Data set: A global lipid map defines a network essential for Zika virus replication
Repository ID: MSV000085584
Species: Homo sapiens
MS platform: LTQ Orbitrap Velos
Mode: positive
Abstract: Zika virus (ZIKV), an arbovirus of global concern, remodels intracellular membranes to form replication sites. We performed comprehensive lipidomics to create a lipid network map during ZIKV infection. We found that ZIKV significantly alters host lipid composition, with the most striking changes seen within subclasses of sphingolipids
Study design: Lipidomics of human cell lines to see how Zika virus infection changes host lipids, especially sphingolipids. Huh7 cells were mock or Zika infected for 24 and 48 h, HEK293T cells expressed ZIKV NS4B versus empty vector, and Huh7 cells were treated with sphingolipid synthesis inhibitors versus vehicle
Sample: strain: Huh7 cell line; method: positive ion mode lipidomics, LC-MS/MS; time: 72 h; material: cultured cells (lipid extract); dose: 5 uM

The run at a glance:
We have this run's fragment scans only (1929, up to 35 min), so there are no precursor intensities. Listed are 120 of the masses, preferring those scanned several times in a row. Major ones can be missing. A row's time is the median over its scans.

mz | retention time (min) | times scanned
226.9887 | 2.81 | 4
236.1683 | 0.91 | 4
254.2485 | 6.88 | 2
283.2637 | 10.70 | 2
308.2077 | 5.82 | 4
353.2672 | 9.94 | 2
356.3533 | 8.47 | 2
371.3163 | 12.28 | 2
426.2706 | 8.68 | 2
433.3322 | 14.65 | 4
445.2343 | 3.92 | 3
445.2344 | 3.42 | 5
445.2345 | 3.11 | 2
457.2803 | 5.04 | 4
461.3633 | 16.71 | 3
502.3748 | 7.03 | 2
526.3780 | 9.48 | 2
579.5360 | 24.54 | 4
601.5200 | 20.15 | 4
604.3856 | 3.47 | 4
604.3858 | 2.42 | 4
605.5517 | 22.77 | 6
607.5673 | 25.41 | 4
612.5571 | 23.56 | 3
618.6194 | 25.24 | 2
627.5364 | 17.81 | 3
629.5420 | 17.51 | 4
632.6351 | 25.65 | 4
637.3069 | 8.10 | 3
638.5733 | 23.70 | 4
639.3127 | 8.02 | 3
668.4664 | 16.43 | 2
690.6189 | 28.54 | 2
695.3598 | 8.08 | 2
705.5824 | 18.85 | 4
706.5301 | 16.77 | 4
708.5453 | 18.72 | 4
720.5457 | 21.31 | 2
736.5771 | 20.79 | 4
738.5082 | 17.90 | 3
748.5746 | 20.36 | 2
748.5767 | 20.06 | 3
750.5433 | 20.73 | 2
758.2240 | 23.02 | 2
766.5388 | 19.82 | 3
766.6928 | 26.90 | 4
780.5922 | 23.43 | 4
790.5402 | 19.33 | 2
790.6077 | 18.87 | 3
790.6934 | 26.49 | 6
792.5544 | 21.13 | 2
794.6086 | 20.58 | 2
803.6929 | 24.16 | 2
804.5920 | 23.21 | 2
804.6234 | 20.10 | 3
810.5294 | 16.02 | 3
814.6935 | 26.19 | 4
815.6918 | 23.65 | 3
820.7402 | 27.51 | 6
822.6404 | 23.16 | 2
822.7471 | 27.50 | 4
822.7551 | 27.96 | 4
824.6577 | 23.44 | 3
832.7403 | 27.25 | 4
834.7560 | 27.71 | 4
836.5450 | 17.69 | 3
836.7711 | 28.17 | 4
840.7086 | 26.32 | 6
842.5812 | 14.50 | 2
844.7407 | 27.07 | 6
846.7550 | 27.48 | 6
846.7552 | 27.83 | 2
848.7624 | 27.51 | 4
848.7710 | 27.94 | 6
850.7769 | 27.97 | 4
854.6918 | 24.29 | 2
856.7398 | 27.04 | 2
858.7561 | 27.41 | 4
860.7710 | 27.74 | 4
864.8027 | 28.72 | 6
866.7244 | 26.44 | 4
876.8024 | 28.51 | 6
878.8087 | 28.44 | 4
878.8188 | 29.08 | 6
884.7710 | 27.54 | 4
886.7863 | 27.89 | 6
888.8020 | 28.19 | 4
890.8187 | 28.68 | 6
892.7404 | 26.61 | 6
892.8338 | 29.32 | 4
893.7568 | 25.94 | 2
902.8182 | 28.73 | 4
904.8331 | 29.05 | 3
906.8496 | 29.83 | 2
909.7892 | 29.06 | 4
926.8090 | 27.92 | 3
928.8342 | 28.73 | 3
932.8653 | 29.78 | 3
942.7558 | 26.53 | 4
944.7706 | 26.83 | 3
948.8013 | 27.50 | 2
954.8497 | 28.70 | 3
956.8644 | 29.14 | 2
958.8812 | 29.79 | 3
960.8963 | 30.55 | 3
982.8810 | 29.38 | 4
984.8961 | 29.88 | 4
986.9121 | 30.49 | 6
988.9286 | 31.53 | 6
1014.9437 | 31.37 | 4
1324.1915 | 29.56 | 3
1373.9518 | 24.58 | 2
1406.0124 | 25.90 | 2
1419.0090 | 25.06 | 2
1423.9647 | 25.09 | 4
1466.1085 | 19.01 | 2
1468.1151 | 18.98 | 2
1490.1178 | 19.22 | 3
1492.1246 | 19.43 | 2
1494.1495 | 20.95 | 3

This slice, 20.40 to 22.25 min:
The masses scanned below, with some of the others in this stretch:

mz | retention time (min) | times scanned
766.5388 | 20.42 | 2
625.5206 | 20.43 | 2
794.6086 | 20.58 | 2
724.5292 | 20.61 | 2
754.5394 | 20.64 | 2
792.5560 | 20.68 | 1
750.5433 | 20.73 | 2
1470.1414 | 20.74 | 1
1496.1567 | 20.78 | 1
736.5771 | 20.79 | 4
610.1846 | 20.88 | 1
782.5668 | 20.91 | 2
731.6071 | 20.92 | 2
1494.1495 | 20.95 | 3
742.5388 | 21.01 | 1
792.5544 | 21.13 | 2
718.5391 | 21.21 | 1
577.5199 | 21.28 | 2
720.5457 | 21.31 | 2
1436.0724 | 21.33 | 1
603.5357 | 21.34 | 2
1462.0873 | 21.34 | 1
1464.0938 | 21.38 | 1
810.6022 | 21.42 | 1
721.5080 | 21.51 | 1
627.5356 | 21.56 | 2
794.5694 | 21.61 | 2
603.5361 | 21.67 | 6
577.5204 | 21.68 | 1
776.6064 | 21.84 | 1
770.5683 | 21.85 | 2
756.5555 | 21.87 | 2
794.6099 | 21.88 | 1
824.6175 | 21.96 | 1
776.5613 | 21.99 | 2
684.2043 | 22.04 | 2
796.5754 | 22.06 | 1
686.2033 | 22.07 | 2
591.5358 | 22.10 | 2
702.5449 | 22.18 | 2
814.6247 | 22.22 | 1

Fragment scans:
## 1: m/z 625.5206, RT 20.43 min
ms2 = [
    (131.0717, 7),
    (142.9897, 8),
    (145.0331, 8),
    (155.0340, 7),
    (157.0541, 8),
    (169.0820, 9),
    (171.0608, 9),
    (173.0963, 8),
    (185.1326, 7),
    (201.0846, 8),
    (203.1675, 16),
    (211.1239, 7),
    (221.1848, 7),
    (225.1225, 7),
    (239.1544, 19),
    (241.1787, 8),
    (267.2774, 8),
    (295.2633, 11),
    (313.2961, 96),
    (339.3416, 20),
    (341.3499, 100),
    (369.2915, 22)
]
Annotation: Composition C41H69O4+; not identified further. This scan alone may not settle the call. Some main peaks are unassigned, so the spectrum may be mixed.

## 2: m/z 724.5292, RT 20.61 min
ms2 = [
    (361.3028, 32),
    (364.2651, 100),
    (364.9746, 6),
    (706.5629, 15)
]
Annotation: Tentatively the lipid PE 36:3 (C41H76NO8P, [M+H-H2O]+). This scan alone may not settle the call.
Annotated peaks: 364.2651 C25H34NO+

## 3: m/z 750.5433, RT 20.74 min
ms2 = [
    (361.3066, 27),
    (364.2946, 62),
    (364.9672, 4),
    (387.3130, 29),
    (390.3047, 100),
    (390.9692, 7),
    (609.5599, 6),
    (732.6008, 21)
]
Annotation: Composition C43H77NO7P+; not identified further. This scan alone may not settle the call.

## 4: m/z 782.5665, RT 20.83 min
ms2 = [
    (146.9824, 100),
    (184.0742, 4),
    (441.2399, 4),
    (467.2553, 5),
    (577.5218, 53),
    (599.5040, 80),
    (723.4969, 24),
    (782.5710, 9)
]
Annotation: Lipid PC 34:1 (C42H82NO8P, [M+Na]+); chains and positions are not fixed.
Annotated peaks: 146.9824 C2H5NaO4P+; 467.2553 C23H41NaO6P+; 577.5218 C37H69O4+; 723.4969 C39H73NaO8P+ (C3H9N lost); 782.5710 C42H82NNaO8P+ precursor

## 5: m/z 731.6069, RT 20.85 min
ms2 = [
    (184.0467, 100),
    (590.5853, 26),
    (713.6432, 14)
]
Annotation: Ion formula probably C41H84N2O6P+. This scan alone may not settle the call.

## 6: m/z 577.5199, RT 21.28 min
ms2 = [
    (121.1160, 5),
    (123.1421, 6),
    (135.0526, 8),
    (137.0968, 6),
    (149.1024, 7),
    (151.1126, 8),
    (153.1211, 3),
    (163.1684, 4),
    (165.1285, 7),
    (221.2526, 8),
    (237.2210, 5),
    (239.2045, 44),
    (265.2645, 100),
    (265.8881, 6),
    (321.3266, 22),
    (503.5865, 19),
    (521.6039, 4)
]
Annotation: Composition C37H69O4+; not identified further. This scan alone may not settle the call. Some main peaks are unassigned, so the spectrum may be mixed.

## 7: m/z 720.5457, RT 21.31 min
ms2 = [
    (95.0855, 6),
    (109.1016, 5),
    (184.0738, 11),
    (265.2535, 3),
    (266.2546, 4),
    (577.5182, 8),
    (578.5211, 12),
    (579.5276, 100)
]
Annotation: Losses from the precursor: C2H8NO4P to 579.5276. Low-mass fragments fit 109.1016 C8H13+, 95.0855 C7H11+. No confident formula. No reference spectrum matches.

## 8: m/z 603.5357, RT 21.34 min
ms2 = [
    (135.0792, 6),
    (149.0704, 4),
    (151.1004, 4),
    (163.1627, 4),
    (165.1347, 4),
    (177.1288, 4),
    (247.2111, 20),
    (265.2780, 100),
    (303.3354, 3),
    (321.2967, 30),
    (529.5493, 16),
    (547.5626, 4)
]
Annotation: Ion formula probably C39H71O4+. Some main peaks are unassigned, so the spectrum may be mixed.

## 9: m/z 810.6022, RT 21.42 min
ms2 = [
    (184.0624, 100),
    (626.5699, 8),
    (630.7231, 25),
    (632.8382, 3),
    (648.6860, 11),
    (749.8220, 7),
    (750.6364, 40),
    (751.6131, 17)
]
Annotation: Composition C46H85NO8P+; not identified further. This scan alone may not settle the call. Some main peaks are unassigned, so the spectrum may be mixed.

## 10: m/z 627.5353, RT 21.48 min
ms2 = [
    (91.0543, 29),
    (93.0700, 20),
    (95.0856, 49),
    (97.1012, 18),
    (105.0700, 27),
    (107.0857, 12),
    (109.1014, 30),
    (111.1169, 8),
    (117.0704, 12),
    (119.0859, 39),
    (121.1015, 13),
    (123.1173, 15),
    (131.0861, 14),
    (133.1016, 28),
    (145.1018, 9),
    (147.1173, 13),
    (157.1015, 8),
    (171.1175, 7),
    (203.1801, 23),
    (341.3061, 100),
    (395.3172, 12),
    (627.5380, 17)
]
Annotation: C41H71O4+; most likely C41H72O5 as [M+H-H2O]+. No structure assigned.
Annotated peaks: 91.0543 C7H7+; 93.0700 C7H9+; 95.0856 C7H11+; 97.1012 C7H13+; 105.0700 C8H9+; 107.0857 C8H11+; 109.1014 C8H13+; 111.1169 C8H15+; 117.0704 C9H9+; 119.0859 C9H11+; 121.1015 C9H13+; 123.1173 C9H15+; 131.0861 C10H11+; 133.1016 C10H13+; 145.1018 C11H13+; 147.1173 C11H15+; 157.1015 C12H13+; 171.1175 C13H15+; 203.1801 C15H23+; 341.3061 C21H41O3+; 395.3172 C24H43O4+; 627.5380 C41H71O4+ precursor

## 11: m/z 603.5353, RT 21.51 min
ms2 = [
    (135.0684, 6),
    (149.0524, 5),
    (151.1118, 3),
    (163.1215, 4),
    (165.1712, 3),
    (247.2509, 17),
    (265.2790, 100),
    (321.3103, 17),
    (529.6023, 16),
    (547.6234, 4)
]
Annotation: Ion formula probably C39H71O4+. Some main peaks are unassigned, so the spectrum may be mixed.

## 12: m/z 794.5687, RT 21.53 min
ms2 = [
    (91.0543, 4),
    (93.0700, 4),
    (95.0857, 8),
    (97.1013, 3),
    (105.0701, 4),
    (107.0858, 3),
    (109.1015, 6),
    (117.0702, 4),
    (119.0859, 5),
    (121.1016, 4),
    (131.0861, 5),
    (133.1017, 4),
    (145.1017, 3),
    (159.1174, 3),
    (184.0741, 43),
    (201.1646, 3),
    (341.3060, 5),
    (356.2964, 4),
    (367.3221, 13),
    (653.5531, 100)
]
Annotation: Composition C45H81NO8P+; not identified further. Likely class: Glycerophospholipids.
Annotated peaks: 91.0543 C7H7+; 93.0700 C7H9+; 95.0857 C7H11+; 105.0701 C8H9+; 109.1015 C8H13+; 119.0859 C9H11+; 131.0861 C10H11+; 184.0741 C5H15NO4P+; 341.3060 C21H41O3+; 356.2964 C24H38NO+; 367.3221 C23H43O3+; 653.5531 C43H73O4+

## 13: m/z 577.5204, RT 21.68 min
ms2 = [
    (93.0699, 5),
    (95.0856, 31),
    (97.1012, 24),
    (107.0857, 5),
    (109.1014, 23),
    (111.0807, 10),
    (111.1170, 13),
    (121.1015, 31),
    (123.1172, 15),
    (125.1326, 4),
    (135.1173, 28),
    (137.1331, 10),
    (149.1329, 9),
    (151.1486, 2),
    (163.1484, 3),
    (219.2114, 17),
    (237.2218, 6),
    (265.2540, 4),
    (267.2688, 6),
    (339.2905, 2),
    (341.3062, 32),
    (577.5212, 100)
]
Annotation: Composition C37H69O4+; not identified further. Likely class: Glycerolipids.
Annotated peaks: 93.0699 C7H9+; 95.0856 C7H11+; 97.1012 C7H13+; 107.0857 C8H11+; 109.1014 C8H13+; 111.0807 C7H11O+; 111.1170 C8H15+; 121.1015 C9H13+; 123.1172 C9H15+; 125.1326 C9H17+; 135.1173 C10H15+; 137.1331 C10H17+; 149.1329 C11H17+; 151.1486 C11H19+; 163.1484 C12H19+; 219.2114 C16H27+; 237.2218 C16H29O+; 265.2540 C18H33O+; 267.2688 C18H35O+; 339.2905 C21H39O3+; 341.3062 C21H41O3+; 577.5212 C37H69O4+ precursor

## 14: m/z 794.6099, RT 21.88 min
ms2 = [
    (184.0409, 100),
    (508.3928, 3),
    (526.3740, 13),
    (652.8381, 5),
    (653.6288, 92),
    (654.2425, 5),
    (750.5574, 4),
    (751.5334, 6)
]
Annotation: Ion formula probably C46H85NO7P+. This scan alone may not settle the call.

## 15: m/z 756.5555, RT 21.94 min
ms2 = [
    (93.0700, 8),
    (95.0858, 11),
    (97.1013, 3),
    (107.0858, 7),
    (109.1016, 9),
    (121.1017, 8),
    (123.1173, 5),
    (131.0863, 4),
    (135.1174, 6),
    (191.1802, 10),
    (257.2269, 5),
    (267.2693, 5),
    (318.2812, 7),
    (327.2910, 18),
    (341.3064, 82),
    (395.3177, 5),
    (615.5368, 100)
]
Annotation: [M+H]+ of PE 37:3, C42H78NO8P (rule-based lipid annotation).
Annotated peaks: 93.0700 C7H9+; 95.0858 C7H11+; 107.0858 C8H11+; 109.1016 C8H13+; 121.1017 C9H13+; 123.1173 C9H15+; 135.1174 C10H15+; 191.1802 C14H23+; 257.2269 C19H29+; 267.2693 C18H35O+; 318.2812 C21H36NO+; 327.2910 C20H39O3+; 341.3064 C21H41O3+; 395.3177 C24H43O4+; 615.5368 C40H71O4+

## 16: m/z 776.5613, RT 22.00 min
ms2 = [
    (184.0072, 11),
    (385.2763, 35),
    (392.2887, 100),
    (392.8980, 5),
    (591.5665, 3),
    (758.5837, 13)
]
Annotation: Composition C45H79NO7P+; not identified further. This scan alone may not settle the call.

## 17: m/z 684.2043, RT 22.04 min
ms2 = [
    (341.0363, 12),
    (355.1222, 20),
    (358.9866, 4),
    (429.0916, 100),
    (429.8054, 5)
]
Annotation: Reads as siloxane background ion. This scan alone may not settle the call.

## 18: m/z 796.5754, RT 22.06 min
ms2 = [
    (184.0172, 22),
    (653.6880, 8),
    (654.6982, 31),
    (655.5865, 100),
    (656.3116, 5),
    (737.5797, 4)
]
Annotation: Ion formula probably C45H81NO8P+. The selected precursor is its M+2 isotope peak.

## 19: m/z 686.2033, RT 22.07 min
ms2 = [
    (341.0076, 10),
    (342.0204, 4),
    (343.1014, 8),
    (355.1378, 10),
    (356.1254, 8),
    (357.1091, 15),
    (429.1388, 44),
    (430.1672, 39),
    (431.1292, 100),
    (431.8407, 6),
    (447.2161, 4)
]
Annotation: Reads as siloxane background ion. This scan alone may not settle the call.

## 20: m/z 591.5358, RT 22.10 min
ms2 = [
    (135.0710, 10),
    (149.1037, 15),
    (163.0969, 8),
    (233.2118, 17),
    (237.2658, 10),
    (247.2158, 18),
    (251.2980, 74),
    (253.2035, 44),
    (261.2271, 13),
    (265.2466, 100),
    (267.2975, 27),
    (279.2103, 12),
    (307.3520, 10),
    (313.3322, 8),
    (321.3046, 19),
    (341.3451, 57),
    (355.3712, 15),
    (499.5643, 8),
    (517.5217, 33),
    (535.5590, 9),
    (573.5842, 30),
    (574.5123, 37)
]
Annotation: Composition C38H71O4+; not identified further. This scan alone may not settle the call. Some main peaks are unassigned, so the spectrum may be mixed.

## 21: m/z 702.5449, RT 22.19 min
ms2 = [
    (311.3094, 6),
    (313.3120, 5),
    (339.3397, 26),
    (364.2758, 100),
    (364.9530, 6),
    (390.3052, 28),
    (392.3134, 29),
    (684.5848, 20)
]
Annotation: Tentatively the lipid PE 34:0 (C39H78NO8P, [M+H-H2O]+).

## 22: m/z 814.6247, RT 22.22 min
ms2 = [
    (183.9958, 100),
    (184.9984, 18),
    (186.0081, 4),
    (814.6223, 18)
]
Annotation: Tentatively the lipid PC 38:3 (C46H86NO8P, [M+H]+). The selected precursor is its M+2 isotope peak.

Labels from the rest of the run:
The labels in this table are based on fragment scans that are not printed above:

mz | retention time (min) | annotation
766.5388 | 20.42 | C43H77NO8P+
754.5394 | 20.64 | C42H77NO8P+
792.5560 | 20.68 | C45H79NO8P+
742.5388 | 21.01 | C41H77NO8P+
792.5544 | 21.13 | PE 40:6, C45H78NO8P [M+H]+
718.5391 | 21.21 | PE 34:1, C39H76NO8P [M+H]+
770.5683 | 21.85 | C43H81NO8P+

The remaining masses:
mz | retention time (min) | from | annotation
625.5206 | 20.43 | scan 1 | probably C41H69O4+ (the spectrum may be mixed)
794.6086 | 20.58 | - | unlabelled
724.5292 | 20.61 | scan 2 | tentatively PE 36:3, C41H76NO8P [M+H-H2O]+
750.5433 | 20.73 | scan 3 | probably C43H77NO7P+
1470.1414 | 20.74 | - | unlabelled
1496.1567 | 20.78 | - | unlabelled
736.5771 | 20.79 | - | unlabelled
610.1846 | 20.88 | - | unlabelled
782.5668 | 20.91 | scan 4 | PC 34:1, C42H82NO8P [M+Na]+
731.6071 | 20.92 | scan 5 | tentatively C41H84N2O6P+
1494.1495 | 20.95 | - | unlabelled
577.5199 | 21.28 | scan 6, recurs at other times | probably C37H69O4+ (the spectrum may be mixed) (perhaps background, or a peak's tail)
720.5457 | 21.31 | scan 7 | unlabelled
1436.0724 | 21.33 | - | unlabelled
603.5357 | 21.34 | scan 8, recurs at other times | tentatively C39H71O4+ (the spectrum may be mixed) (perhaps background, or a peak's tail)
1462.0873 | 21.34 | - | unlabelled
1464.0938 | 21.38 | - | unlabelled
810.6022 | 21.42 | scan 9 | probably C46H85NO8P+ (the spectrum may be mixed)
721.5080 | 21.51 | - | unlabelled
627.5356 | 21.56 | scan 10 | probably C41H72O5 [M+H-H2O]+
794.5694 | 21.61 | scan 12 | C45H81NO8P+
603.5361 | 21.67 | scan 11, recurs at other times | tentatively C39H71O4+ (the spectrum may be mixed) (perhaps background, or a peak's tail)
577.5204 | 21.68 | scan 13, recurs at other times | C37H69O4+ (perhaps background, or a peak's tail)
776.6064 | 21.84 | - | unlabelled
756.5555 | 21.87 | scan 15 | PE 37:3, C42H78NO8P [M+H]+
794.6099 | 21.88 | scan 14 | tentatively C46H85NO7P+
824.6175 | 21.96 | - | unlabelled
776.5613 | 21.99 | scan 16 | probably C45H79NO7P+
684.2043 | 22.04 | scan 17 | probably a siloxane background ion
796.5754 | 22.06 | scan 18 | perhaps an isotope peak of C45H81NO8P+
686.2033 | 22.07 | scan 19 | probably a siloxane background ion
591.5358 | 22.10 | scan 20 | probably C38H71O4+ (the spectrum may be mixed)
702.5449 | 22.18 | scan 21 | tentatively PE 34:0, C39H78NO8P [M+H-H2O]+
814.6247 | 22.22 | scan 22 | perhaps an isotope peak of C46H87NO8P+